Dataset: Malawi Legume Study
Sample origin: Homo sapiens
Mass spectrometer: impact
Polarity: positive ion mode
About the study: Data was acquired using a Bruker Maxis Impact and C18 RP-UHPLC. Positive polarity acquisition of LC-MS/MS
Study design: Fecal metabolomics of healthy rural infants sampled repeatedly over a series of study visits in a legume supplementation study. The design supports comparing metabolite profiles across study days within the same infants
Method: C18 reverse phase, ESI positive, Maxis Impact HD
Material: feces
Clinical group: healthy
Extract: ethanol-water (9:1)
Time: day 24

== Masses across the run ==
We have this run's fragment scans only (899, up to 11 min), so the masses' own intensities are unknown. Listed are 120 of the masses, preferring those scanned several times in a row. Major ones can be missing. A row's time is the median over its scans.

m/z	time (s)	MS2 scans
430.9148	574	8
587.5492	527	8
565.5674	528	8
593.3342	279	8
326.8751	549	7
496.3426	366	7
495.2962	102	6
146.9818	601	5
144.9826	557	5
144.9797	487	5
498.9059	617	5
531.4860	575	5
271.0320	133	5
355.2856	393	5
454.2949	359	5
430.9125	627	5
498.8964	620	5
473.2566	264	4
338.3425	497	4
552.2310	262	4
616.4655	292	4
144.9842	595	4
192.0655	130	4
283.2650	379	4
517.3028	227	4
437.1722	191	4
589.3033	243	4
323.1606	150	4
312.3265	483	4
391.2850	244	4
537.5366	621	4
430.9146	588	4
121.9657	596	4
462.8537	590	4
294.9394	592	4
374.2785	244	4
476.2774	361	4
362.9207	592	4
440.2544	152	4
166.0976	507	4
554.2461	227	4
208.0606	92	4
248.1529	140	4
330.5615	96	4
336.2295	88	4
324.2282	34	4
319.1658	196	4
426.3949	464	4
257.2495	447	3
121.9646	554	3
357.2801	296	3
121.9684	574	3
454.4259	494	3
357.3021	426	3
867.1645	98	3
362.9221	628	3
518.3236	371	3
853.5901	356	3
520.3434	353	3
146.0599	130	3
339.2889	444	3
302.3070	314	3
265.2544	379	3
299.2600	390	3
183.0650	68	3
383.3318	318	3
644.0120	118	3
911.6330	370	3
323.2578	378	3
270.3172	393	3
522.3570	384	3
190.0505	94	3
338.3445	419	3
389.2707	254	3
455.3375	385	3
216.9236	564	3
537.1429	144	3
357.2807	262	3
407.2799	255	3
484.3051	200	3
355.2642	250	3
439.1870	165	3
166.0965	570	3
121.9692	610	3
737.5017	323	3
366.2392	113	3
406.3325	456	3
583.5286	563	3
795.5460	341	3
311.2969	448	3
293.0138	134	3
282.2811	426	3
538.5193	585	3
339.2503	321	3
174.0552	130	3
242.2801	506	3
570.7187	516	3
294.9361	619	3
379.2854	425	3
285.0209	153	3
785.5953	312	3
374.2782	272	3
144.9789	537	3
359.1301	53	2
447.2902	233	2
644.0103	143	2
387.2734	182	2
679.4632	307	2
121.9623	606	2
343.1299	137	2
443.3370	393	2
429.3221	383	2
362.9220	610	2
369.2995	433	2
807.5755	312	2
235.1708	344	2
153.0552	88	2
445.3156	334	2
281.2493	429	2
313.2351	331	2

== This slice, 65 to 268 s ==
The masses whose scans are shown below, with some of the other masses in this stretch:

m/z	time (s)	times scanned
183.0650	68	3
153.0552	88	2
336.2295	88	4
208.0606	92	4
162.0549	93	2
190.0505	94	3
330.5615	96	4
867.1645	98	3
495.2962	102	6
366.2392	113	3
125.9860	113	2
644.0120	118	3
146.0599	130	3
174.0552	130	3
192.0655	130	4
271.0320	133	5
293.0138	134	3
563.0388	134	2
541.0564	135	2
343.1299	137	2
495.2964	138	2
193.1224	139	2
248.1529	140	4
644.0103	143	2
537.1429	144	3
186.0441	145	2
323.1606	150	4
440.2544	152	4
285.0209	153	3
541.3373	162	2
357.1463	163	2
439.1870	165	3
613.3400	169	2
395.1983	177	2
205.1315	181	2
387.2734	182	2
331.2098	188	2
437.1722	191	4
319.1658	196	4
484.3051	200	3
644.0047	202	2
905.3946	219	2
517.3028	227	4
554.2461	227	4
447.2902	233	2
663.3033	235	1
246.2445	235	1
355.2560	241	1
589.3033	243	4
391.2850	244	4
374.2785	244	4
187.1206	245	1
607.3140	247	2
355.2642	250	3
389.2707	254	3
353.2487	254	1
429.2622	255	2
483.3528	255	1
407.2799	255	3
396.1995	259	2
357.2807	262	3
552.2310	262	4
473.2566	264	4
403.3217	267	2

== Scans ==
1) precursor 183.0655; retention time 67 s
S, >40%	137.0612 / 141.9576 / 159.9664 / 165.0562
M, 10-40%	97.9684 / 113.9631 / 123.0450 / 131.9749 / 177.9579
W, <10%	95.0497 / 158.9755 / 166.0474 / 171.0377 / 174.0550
The ion is C9H11O4+. Confidence 0.91. Likely class: Phenylpropanoic acids.
Structure candidates for C9H10O4 [M+H]+, most likely first:
  3,5-Dihydroxyphenylpropionoic acid, O=C(O)CCc1cc(O)cc(O)c1 (0.38)
  Dihydrocaffeic acid, O=C(O)CCc1ccc(O)c(O)c1 (0.13)
  not listed (0.49)
Assigned peaks:
  m/z 95.0497 C6H7O+ (loss of C3H4O3)
  m/z 123.0450 C7H7O2+ (loss of C2H4O2)
  m/z 137.0612 C8H9O2+ (loss of CH2O2)
  m/z 165.0562 C9H9O3+ (loss of H2O)

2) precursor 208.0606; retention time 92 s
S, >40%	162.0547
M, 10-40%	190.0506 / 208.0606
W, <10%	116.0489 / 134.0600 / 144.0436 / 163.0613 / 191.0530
The ion is C10H10NO4+. Confidence 1.00.
Assigned peaks:
  m/z 116.0489 C8H6N+ (loss of C2H4O4)
  m/z 162.0547 C9H8NO2+ (loss of CH2O2)
  m/z 190.0506 C10H8NO3+ (loss of H2O)
  m/z 208.0606 C10H10NO4+ (precursor)

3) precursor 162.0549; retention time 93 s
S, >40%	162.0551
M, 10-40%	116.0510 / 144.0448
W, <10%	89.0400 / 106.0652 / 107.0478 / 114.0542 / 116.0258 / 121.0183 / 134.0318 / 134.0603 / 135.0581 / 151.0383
The ion is C9H8NO2+. Confidence 1.00.
Assigned peaks:
  m/z 89.0400 C7H5+ (loss of C2H3NO2)
  m/z 106.0652 C7H8N+ (loss of C2O2)
  m/z 116.0510 C8H6N+ (loss of CH2O2)
  m/z 134.0603 C8H8NO+ (loss of CO)
  m/z 144.0448 C9H6NO+ (loss of H2O)
  m/z 162.0551 C9H8NO2+ (precursor)

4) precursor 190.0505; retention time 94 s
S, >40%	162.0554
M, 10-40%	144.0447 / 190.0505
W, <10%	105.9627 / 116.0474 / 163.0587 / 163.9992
The ion is C10H8NO3+. Confidence 1.00.
Assigned peaks:
  m/z 144.0447 C9H6NO+ (loss of CH2O2)
  m/z 162.0554 C9H8NO2+ (loss of CO)
  m/z 190.0505 C10H8NO3+ (precursor)

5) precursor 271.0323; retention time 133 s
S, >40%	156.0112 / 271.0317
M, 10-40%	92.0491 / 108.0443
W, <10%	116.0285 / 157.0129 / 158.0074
Level 2: sulfamethizole | C9H10N4O2S2 | [M+H]+ | Cc1nnc(NS(=O)(=O)c2ccc(N)cc2)s1.
Assigned peaks:
  m/z 92.0491 C6H6N+ (piece *c1ccc(N)cc1)
  m/z 108.0443 C6H6NO+
  m/z 116.0285 C3H6N3S+
  m/z 156.0112 C6H6NO2S+ (piece *S(=O)(=O)c1ccc(N)cc1)
  m/z 271.0317 C9H11N4O2S2+ (precursor)

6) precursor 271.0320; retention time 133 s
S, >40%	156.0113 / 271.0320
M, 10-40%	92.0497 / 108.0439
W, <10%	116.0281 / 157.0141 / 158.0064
Neutral formula C9H10N4O2S2 ([M+H]+); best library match sulfamethizole, SMILES Cc1nnc(NS(=O)(=O)c2ccc(N)cc2)s1.
Assigned peaks:
  m/z 92.0497 C6H6N+ (piece *c1ccc(N)cc1)
  m/z 108.0439 C6H6NO+
  m/z 116.0281 C3H6N3S+
  m/z 156.0113 C6H6NO2S+ (piece *S(=O)(=O)c1ccc(N)cc1)
  m/z 271.0320 C9H11N4O2S2+ (precursor)

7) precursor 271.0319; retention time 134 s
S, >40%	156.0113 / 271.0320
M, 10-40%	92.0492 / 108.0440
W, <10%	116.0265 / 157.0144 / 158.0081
Putatively sulfamethizole (C9H10N4O2S2, [M+H]+): Cc1nnc(NS(=O)(=O)c2ccc(N)cc2)s1.
Assigned peaks:
  m/z 92.0492 C6H6N+ (piece *c1ccc(N)cc1)
  m/z 108.0440 C6H6NO+
  m/z 156.0113 C6H6NO2S+ (piece *S(=O)(=O)c1ccc(N)cc1)
  m/z 271.0320 C9H11N4O2S2+ (precursor)

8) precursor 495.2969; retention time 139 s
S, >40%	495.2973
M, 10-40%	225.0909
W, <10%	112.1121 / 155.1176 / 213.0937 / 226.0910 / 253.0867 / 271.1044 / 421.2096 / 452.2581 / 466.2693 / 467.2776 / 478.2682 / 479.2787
Likely formula C28H38N4O4 ([M+H]+, ion C28H39N4O4+). Confidence 0.95.
Structure candidates for C28H38N4O4 [M+H]+, most likely first:
  O=C1CC2NCCCNCCCCN(CCCN1)C(=O)CCc1ccc(O)c(c1)Oc1ccc2cc1 (in silico) (0.08)
  O=C1CC2NCCCNCCCCN(CCCN1)C(=O)C(Cc1ccc(O)cc1)c1cc2ccc1O (in silico) (0.03)
  not listed (0.89)
Assigned peaks:
  m/z 112.1121 C7H14N+
  m/z 155.1176 C8H15N2O+
  m/z 225.0909 C15H13O2+
  m/z 253.0867 C16H13O3+
  m/z 452.2581 C26H34N3O4+ (loss of C2H5N)
  m/z 466.2693 C27H36N3O4+ (loss of CH3N)
  m/z 478.2682 C28H36N3O4+ (loss of NH3)
  m/z 495.2973 C28H39N4O4+ (precursor)

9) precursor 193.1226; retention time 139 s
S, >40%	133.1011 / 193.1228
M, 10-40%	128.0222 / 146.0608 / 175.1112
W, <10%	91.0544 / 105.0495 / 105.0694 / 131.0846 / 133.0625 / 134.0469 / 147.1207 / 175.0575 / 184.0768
Likely formula C12H16O2 ([M+H]+, ion C12H17O2+). Confidence 0.91.
Structure candidates for C12H16O2 [M+H]+, most likely first:
  Dimethylbenzylcarbinyl acetate, CC(=O)OC(C)(C)Cc1ccccc1 (0.13)
  CC(=O)OC1CC2CC1C1CC=CC21 (0.07)
  not listed (0.80)
Assigned peaks:
  m/z 91.0544 C7H7+
  m/z 105.0694 C8H9+ (loss of C4H8O2)
  m/z 133.1011 C10H13+ (loss of C2H4O2)
  m/z 175.1112 C12H15O+ (loss of H2O)
  m/z 193.1228 C12H17O2+ (precursor)

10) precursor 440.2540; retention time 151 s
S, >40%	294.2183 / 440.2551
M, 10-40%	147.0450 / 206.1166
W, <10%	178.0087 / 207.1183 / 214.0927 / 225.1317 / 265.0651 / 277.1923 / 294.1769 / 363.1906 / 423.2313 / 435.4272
Likely formula C25H33N3O4 ([M+H]+, ion C25H34N3O4+). Confidence 0.94.
Structure candidates for C25H33N3O4 [M+H]+, most likely first:
  O=C(C=Cc1ccc(O)cc1)NCCCCNCCCNC(=O)CCc1ccc(O)cc1 (in silico) (0.13)
  not listed (0.87)
Assigned peaks:
  m/z 147.0450 C9H7O2+
  m/z 206.1166 C12H16NO2+
  m/z 277.1923 C16H25N2O2+
  m/z 294.2183 C16H28N3O2+
  m/z 423.2313 C25H31N2O4+ (loss of NH3)
  m/z 440.2551 C25H34N3O4+ (precursor)

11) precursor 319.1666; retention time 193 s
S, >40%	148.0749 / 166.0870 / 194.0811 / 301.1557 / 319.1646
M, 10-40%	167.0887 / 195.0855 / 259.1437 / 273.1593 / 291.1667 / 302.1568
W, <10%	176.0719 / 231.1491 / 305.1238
Likely formula C17H22N2O4 ([M+H]+, ion C17H23N2O4+). Confidence 0.93.
Assigned peaks:
  m/z 148.0749 C9H10NO+
  m/z 166.0870 C9H12NO2+
  m/z 176.0719 C10H10NO2+
  m/z 194.0811 C10H12NO3+
  m/z 231.1491 C14H19N2O+ (loss of C3H4O3)
  m/z 259.1437 C15H19N2O2+ (loss of C2H4O2)
  m/z 273.1593 C16H21N2O2+ (loss of CH2O2)
  m/z 301.1557 C17H21N2O3+ (loss of H2O)
  m/z 319.1646 C17H23N2O4+ (precursor)

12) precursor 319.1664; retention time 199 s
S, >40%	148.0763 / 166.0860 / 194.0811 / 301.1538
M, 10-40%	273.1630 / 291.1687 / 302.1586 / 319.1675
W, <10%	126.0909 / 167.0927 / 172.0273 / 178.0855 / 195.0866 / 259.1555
Likely formula C17H22N2O4 ([M+H]+, ion C17H23N2O4+). Confidence 0.93.
Assigned peaks:
  m/z 126.0909 C7H12NO+
  m/z 148.0763 C9H10NO+
  m/z 166.0860 C9H12NO2+
  m/z 178.0855 C10H12NO2+
  m/z 194.0811 C10H12NO3+
  m/z 301.1538 C17H21N2O3+ (loss of H2O)
  m/z 319.1675 C17H23N2O4+ (precursor)

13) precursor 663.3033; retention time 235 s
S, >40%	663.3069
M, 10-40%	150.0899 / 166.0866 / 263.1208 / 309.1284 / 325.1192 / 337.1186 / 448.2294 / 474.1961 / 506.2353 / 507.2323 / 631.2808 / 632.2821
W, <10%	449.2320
Losses from the precursor: CH4O to 631.2808. No confident formula. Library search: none.

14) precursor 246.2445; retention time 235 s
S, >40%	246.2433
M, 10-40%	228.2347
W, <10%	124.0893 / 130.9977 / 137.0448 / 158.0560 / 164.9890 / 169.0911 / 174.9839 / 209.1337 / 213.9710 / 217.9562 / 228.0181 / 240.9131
Ion formula probably C14H32NO2+. This scan alone may not settle the call.

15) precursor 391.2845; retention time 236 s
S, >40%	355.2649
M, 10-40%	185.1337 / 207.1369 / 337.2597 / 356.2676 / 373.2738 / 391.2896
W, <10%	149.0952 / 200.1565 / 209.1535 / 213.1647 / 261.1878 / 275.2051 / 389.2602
Likely formula C24H40O5 ([M+H-H2O]+, ion C24H39O4+). Confidence 0.82. Likely class: Steroids and steroid derivatives.
Structure candidates, most likely first:
  7alpha-hydroxy-3-oxo-5beta-cholan-24-oate, CC(CCC(=O)O)C1CCC2C3C(O)CC4CC(=O)CCC4(C)C3CCC12C as [M+H]+ (0.16)
  3beta-Hydroxy-11-oxo-5beta-cholan-24-oic Acid, CC(CCC(=O)O)C1CCC2C3CCC4CC(O)CCC4(C)C3C(=O)CC12C as [M+H]+ (0.09)
  cholic acid, CC(CCC(=O)O)C1CCC2C3C(O)CC4CC(O)CCC4(C)C3CC(O)C12C as [M+H-H2O]+ (0.07)
  CC(CCC(=O)O)C1CCC2C3C(O)CC4CC(O)CCC4(C)C3C(O)CC12C as [M+H-H2O]+ (0.05)
  6a,12a-Dihydroxylithocholic acid, CC(CCC(=O)O)C1CCC2C3CC(O)C4CC(O)CCC4(C)C3CC(O)C12C as [M+H-H2O]+ (0.04)
  not listed (0.59)
Assigned peaks:
  m/z 185.1337 C14H17+
  m/z 207.1369 C13H19O2+
  m/z 209.1535 C13H21O2+
  m/z 213.1647 C16H21+
  m/z 261.1878 C17H25O2+
  m/z 355.2649 C24H35O2+ (loss of 2 H2O)
  m/z 373.2738 C24H37O3+ (loss of H2O)
  m/z 391.2896 C24H39O4+ (precursor)

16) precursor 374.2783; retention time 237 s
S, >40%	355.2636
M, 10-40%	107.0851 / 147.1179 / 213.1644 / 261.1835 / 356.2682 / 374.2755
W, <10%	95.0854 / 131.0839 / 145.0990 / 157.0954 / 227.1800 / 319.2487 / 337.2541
Fragments with one fitting formula: 147.1179 C11H15+, 95.0854 C7H11+. Tentative formulas, best first: C22H36N3O2+, score 0.34. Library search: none.

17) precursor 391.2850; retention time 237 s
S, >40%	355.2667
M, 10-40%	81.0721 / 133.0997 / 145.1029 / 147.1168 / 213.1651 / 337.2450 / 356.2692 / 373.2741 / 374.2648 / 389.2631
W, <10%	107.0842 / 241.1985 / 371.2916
The ion is C24H39O4+. Confidence 0.99.
Assigned peaks:
  m/z 145.1029 C11H13+
  m/z 147.1168 C11H15+
  m/z 213.1651 C16H21+
  m/z 355.2667 C24H35O2+ (loss of 2 H2O)
  m/z 373.2741 C24H37O3+ (loss of H2O)

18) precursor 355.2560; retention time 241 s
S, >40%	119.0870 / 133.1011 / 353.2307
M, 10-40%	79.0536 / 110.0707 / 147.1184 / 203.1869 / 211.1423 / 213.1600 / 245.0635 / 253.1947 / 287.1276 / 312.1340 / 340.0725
Fragments with one fitting formula: 147.1184 C11H15+, 119.0870 C9H11+. No confident formula. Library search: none.

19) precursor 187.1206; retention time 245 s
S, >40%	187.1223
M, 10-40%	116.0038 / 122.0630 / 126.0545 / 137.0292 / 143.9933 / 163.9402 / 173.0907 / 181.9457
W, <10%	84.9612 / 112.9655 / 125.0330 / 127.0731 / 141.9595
The ion is C10H16N2Na+. This ion alone may not settle the call.

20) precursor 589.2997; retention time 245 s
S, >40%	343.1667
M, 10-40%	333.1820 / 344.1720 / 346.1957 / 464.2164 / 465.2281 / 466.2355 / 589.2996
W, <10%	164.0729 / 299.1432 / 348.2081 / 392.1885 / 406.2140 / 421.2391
[M+H]+ of C33H40N4O6; best candidate, uncertain: C=CC1=C(C)C(CC2=NC(=Cc3[nH]c(CC4NC(=O)C(C)=C4CC)c(C)c3CCC(=O)O)C(CCC(=O)O)=C2C)NC1=O. Confidence 0.52.
Structure candidates for C33H40N4O6 [M+H]+, most likely first:
  C=CC1=C(C)C(CC2=NC(=Cc3[nH]c(CC4NC(=O)C(C)=C4CC)c(C)c3CCC(=O)O)C(CCC(=O)O)=C2C)NC1=O (0.52)
  not listed (0.48)
Assigned peaks:
  m/z 299.1432 C22H19O+
  m/z 333.1820 C18H25N2O4+
  m/z 343.1667 C19H23N2O4+
  m/z 346.1957 C15H28N3O6+
  m/z 348.2081 C22H26N3O+
  m/z 392.1885 C24H26NO4+
  m/z 406.2140 C24H28N3O3+
  m/z 464.2164 C26H30N3O5+
  m/z 465.2281 C28H33O6+
  m/z 589.2996 C33H41N4O6+ (precursor)

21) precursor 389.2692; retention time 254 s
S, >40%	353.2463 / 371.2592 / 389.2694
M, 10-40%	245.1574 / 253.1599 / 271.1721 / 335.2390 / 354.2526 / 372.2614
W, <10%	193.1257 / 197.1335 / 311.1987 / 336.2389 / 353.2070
[M+H-H2O]+ of C24H38O5; best candidate, uncertain: 7-Ketodeoxycholic acid, CC(CCC(=O)O)C1CCC2C3C(=O)CC4CC(O)CCC4(C)C3CC(O)C12C. Confidence 0.69. Likely class: Steroids and steroid derivatives.
Structure candidates, most likely first:
  7-Ketodeoxycholic acid, CC(CCC(=O)O)C1CCC2C3C(=O)CC4CC(O)CCC4(C)C3CC(O)C12C as [M+H-H2O]+ (0.69)
  CC(CCC(=O)O)C1CCC2C3=CCC4CC(O)CCC4(C)C3=CC(O)C21C as [M+H]+ (0.04)
  not listed (0.27)
Assigned peaks:
  m/z 197.1335 C15H17+
  m/z 271.1721 C18H23O2+
  m/z 335.2390 C24H31O+ (loss of 3 H2O)
  m/z 353.2463 C24H33O2+ (loss of 2 H2O)
  m/z 371.2592 C24H35O3+ (loss of H2O)
  m/z 389.2694 C24H37O4+ (precursor)

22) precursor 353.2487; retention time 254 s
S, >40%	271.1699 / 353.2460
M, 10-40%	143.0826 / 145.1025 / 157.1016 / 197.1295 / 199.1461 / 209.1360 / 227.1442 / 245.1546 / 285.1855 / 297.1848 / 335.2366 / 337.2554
Ion formula probably C24H33O2+.

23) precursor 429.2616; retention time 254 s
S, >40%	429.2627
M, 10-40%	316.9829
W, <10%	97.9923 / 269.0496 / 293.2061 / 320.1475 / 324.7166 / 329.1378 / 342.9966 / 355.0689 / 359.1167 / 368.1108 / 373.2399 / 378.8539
Ion formula probably C24H38NaO5+. This scan alone may not settle the call.

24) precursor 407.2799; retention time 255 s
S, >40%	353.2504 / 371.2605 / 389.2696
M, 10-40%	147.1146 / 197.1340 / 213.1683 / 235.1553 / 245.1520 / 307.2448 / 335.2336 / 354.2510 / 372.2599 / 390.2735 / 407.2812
Appears at about the same time as scan 21, and together they fit one molecule, C24H38O5, as [M+H-H2O]+ there and [M+H]+ here. The ion is then C24H39O5+.
Assigned peaks:
  m/z 197.1340 C15H17+
  m/z 235.1553 C11H23O5+
  m/z 307.2448 C23H31+
  m/z 353.2504 C24H33O2+ (loss of 3 H2O)
  m/z 371.2605 C24H35O3+ (loss of 2 H2O)
  m/z 389.2696 C24H37O4+ (loss of H2O)
  m/z 407.2812 C24H39O5+ (precursor)

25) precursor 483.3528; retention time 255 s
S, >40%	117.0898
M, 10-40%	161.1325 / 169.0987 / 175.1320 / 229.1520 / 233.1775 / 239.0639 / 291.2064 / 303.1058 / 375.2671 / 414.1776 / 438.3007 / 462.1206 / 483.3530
Ion formula probably C24H51O9+.

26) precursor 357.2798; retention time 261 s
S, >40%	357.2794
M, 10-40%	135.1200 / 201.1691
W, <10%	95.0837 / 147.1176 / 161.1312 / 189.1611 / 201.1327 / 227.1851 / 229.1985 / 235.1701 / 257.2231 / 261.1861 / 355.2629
Ion formula probably C24H37O2+.

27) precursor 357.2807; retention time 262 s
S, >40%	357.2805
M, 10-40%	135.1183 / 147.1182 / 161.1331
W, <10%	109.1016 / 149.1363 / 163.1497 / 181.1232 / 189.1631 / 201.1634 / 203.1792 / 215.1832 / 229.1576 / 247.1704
Ion formula probably C24H37O2+. Confidence 0.84.
Assigned peaks:
  m/z 109.1016 C8H13+
  m/z 135.1183 C10H15+
  m/z 147.1182 C11H15+
  m/z 161.1331 C12H17+
  m/z 163.1497 C12H19+
  m/z 181.1232 C11H17O2+
  m/z 189.1631 C14H21+
  m/z 201.1634 C15H21+
  m/z 203.1792 C15H23+
  m/z 229.1576 C16H21O+
  m/z 247.1704 C16H23O2+
  m/z 357.2805 C24H37O2+ (precursor)

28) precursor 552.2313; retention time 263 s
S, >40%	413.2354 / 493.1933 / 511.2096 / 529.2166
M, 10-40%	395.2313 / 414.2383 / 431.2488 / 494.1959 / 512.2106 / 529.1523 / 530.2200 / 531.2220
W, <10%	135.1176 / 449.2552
Fragments with one fitting formula: 135.1176 C10H15+. No confident formula. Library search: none.

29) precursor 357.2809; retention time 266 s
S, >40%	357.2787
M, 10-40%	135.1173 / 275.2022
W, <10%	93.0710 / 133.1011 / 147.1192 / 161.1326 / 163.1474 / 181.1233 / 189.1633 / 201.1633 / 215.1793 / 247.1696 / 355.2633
Ion formula probably C24H37O2+. Confidence 0.82.
Assigned peaks:
  m/z 93.0710 C7H9+
  m/z 133.1011 C10H13+
  m/z 135.1173 C10H15+
  m/z 161.1326 C12H17+
  m/z 163.1474 C12H19+
  m/z 181.1233 C11H17O2+
  m/z 189.1633 C14H21+
  m/z 201.1633 C15H21+
  m/z 215.1793 C16H23+
  m/z 247.1696 C16H23O2+
  m/z 275.2022 C18H27O2+ (loss of C6H10)
  m/z 357.2787 C24H37O2+ (precursor)

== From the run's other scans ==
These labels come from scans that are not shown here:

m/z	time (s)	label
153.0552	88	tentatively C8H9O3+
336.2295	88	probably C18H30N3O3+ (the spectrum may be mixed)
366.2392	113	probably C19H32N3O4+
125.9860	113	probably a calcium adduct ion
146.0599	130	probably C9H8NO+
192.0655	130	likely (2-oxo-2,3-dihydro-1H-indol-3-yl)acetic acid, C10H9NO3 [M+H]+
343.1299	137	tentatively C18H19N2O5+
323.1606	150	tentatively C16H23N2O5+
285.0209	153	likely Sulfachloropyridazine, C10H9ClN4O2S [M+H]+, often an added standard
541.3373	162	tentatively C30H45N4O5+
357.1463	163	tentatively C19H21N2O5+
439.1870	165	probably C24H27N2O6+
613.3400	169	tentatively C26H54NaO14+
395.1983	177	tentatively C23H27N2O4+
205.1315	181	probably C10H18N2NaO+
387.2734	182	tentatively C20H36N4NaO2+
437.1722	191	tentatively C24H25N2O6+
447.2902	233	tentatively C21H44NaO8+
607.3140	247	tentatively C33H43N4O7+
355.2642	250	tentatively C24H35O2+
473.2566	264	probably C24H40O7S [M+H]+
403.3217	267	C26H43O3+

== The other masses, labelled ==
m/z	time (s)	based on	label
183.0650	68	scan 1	C9H11O4+
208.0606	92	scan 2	C10H10NO4+
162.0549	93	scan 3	C9H8NO2+
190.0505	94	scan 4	C10H8NO3+
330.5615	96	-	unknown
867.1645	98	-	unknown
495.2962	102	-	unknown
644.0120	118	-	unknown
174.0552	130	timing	probably [M+H-H2O]+ of the molecule that gives 192.0655 (likely (2-oxo-2,3-dihydro-1H-indol-3-yl)acetic acid)
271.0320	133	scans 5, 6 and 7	putatively sulfamethizole, C9H10N4O2S2 [M+H]+, often an added standard
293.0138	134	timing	probably [M+Na]+ of the molecule that gives 271.0320 (putatively sulfamethizole), often an added standard
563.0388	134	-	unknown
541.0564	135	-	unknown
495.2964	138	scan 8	probably C28H38N4O4 [M+H]+
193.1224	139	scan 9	probably C12H16O2 [M+H]+
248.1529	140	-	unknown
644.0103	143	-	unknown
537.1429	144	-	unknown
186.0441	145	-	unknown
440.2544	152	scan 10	probably C25H33N3O4 [M+H]+
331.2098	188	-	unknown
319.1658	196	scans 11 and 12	probably C17H22N2O4 [M+H]+
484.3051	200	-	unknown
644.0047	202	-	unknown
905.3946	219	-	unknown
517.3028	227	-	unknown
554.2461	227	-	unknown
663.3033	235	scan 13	unknown
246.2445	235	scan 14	tentatively C14H32NO2+
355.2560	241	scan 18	unknown
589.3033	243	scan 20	tentatively C=CC1=C(C)C(CC2=NC(=Cc3[nH]c(CC4NC(=O)C(C)=C4CC)c(C)c3CCC(=O)O)C(CCC(=O)O)=C2C)NC1=O, C33H40N4O6 [M+H]+
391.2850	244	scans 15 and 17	probably C24H40O5 [M+H-H2O]+
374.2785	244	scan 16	unknown
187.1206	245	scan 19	probably C10H16N2Na+
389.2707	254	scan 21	tentatively 7-Ketodeoxycholic acid, C24H38O5 [M+H-H2O]+
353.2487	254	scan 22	tentatively C24H33O2+
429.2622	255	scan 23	tentatively C24H38NaO5+
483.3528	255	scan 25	tentatively C24H51O9+
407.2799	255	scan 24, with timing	probably [M+H]+ of the molecule that gives 389.2707 (tentatively 7-Ketodeoxycholic acid)
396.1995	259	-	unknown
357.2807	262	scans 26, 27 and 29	tentatively C24H37O2+
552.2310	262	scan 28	unknown

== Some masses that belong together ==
- At 130 s, 2 masses probably come from one molecule, likely (2-oxo-2,3-dihydro-1H-indol-3-yl)acetic acid (C10H9NO3): 192.0655 [M+H]+ and 174.0552 [M+H-H2O]+.
- At 133 s, 2 masses probably come from one molecule, putatively sulfamethizole (C9H10N4O2S2), often an added standard: 271.0320 [M+H]+ and 293.0138 [M+Na]+.
- At 254 s, 2 masses probably come from one molecule, tentatively 7-Ketodeoxycholic acid (C24H38O5): 389.2707 [M+H-H2O]+ and 407.2799 [M+H]+.